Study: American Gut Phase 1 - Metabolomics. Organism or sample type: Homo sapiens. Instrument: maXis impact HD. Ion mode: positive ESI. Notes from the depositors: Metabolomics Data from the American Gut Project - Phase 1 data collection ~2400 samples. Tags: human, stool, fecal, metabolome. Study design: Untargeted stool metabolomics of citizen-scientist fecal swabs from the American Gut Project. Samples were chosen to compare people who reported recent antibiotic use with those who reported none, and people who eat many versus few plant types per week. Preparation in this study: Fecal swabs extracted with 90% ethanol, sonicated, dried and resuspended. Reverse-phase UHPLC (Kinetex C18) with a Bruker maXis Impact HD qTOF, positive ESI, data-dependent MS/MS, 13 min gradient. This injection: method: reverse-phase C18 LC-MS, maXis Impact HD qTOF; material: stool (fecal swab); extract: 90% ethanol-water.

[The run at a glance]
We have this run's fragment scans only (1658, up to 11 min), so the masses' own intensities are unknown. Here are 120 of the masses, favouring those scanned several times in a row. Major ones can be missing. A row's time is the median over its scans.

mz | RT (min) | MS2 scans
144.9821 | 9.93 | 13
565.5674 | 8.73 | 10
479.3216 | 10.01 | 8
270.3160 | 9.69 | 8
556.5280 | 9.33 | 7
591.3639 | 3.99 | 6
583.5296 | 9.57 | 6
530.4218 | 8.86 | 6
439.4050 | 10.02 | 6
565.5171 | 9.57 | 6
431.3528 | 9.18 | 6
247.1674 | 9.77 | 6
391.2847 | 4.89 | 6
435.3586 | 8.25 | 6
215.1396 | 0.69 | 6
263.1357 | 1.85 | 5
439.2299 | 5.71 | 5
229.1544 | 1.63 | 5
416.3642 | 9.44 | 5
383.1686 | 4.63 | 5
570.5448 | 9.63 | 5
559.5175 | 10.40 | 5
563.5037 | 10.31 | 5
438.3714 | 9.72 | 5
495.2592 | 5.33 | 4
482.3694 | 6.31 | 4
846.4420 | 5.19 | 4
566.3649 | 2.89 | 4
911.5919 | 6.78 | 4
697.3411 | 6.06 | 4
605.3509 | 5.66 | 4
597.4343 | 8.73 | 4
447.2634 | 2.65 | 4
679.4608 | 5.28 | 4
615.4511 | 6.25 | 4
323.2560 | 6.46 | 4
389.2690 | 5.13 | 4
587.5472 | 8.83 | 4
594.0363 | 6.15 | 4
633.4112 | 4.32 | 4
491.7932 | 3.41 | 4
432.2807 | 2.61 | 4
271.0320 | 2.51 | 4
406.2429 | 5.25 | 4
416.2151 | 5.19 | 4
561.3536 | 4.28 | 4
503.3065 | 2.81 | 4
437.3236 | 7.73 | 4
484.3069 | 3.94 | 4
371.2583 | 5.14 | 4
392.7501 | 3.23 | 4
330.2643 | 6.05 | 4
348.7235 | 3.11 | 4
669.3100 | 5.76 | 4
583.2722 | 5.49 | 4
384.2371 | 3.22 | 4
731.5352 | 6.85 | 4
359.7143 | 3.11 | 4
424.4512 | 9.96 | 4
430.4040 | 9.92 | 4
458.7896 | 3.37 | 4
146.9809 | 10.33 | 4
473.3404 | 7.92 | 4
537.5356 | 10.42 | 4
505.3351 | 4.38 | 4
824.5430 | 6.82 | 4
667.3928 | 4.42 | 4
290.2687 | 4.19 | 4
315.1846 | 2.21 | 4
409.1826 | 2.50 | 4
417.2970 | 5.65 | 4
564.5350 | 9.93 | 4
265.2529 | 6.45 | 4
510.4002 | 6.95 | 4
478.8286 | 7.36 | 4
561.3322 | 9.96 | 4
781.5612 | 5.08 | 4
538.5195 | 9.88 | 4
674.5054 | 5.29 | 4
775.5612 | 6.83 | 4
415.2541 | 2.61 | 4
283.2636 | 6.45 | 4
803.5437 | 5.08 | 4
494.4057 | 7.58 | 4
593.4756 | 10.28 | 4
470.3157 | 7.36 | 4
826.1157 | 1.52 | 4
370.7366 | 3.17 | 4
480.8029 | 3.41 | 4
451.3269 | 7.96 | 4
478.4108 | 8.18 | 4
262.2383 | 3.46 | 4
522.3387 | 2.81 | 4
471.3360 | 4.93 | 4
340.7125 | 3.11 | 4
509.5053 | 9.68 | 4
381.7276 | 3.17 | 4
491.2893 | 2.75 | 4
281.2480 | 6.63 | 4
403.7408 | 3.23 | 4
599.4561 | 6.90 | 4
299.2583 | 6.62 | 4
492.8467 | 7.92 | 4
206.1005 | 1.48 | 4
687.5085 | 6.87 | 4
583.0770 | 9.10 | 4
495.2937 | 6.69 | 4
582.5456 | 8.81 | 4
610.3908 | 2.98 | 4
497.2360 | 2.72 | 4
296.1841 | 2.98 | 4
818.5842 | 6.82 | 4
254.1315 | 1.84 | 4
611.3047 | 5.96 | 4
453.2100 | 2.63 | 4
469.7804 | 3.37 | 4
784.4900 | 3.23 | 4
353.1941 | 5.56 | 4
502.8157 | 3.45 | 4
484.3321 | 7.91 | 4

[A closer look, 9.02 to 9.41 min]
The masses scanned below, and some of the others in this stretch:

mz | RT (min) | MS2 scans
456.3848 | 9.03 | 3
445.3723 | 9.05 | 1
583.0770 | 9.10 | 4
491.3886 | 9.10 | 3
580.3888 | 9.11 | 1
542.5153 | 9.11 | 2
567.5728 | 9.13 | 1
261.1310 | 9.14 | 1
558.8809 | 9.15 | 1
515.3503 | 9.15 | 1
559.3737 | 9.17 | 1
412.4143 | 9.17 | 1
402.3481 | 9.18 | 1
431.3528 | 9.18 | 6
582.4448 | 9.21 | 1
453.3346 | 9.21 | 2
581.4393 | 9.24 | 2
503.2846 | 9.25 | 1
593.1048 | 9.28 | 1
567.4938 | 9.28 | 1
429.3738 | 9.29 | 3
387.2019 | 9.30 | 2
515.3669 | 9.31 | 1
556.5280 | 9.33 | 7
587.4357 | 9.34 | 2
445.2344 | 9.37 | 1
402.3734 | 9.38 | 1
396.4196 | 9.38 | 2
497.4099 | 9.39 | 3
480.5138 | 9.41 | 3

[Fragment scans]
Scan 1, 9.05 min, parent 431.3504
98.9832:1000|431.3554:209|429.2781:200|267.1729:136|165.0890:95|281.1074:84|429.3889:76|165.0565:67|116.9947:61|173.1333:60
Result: Tentative composition C28H47O3+. This scan alone may not settle the call. Much of the strong signal is not assigned to this ion.

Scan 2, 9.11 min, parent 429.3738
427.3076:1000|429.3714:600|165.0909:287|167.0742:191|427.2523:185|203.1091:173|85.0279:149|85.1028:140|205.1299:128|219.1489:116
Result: The ion is C29H49O2+. This scan alone may not settle the call.

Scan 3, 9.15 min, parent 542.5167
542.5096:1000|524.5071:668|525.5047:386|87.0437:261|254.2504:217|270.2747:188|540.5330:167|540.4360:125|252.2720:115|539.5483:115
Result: The ion is C33H68NO4+. This scan alone may not settle the call.

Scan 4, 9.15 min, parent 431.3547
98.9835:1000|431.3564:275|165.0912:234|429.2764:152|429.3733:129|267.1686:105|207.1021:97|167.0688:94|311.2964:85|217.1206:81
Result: Tentative composition C28H47O3+. This scan alone may not settle the call. Much of the strong signal is not assigned to this ion.

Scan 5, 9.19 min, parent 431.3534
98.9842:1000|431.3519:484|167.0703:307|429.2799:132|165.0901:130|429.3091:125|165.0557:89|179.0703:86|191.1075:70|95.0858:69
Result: Tentative composition C28H47O3+. This scan alone may not settle the call. Much of the strong signal is not assigned to this ion.

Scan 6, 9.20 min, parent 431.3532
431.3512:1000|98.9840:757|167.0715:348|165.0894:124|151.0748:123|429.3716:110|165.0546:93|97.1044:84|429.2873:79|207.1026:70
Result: Tentative composition C28H47O3+. This scan alone may not settle the call.

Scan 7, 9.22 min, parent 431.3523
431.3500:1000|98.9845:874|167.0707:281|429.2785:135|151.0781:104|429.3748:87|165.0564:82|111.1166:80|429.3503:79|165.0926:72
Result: Tentative composition C28H47O3+.

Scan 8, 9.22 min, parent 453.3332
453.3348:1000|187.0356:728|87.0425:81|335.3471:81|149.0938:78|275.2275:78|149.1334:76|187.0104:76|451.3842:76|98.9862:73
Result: Tentative composition C30H45O3+. This scan alone may not settle the call.

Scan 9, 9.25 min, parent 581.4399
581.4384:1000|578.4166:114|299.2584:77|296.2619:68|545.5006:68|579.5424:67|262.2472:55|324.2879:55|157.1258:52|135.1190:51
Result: Tentative composition C32H62NaO7+. This ion alone may not settle the call.

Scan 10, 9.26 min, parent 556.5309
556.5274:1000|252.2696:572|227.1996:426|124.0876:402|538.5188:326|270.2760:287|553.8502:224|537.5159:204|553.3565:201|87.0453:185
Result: A weak lead: Cer 34:0;O3, C34H69NO4, [M+H]+.

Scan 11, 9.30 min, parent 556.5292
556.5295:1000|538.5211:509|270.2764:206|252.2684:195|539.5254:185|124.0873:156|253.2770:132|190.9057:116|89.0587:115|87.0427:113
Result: Probably Cer 34:0;O3, C34H69NO4, as [M+H]+.

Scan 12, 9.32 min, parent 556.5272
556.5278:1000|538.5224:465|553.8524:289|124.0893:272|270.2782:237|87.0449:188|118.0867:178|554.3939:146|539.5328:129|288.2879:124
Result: The ion is C34H70NO4+. This scan alone may not settle the call.

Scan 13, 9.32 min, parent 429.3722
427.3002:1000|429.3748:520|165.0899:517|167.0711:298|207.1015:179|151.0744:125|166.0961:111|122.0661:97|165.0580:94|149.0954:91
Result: The ion is C29H49O2+. This scan alone may not settle the call.

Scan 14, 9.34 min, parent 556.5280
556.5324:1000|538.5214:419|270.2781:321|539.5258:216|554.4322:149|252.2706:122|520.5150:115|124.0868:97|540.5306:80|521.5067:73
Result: Tentative composition C34H70NO4+.

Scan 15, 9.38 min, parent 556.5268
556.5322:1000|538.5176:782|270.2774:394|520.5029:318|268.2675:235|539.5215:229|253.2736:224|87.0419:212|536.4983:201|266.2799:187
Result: The ion is C34H70NO4+. This scan alone may not settle the call.

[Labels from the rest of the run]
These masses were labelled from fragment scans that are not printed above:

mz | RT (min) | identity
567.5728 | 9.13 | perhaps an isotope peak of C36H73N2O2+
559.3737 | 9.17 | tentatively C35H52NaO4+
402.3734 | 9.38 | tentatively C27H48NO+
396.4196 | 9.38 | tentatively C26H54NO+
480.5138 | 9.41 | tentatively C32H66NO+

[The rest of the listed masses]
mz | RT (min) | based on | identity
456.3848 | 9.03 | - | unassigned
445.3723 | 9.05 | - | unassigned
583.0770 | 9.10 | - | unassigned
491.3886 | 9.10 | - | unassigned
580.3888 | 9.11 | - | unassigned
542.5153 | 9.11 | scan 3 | probably C33H68NO4+
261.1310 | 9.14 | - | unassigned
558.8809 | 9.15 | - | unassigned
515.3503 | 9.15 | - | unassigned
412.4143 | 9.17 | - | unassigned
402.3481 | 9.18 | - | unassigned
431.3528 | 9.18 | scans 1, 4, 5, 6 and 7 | tentatively C28H47O3+ (the spectrum may be mixed)
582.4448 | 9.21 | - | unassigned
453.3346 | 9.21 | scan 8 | tentatively C30H45O3+
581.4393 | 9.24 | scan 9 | tentatively C32H62NaO7+
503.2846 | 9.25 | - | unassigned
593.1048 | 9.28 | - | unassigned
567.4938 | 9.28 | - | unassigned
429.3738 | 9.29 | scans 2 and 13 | probably C29H49O2+
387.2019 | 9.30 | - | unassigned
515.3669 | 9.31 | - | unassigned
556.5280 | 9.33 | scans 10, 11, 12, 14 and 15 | likely Cer 34:0;O3, C34H69NO4 [M+H]+
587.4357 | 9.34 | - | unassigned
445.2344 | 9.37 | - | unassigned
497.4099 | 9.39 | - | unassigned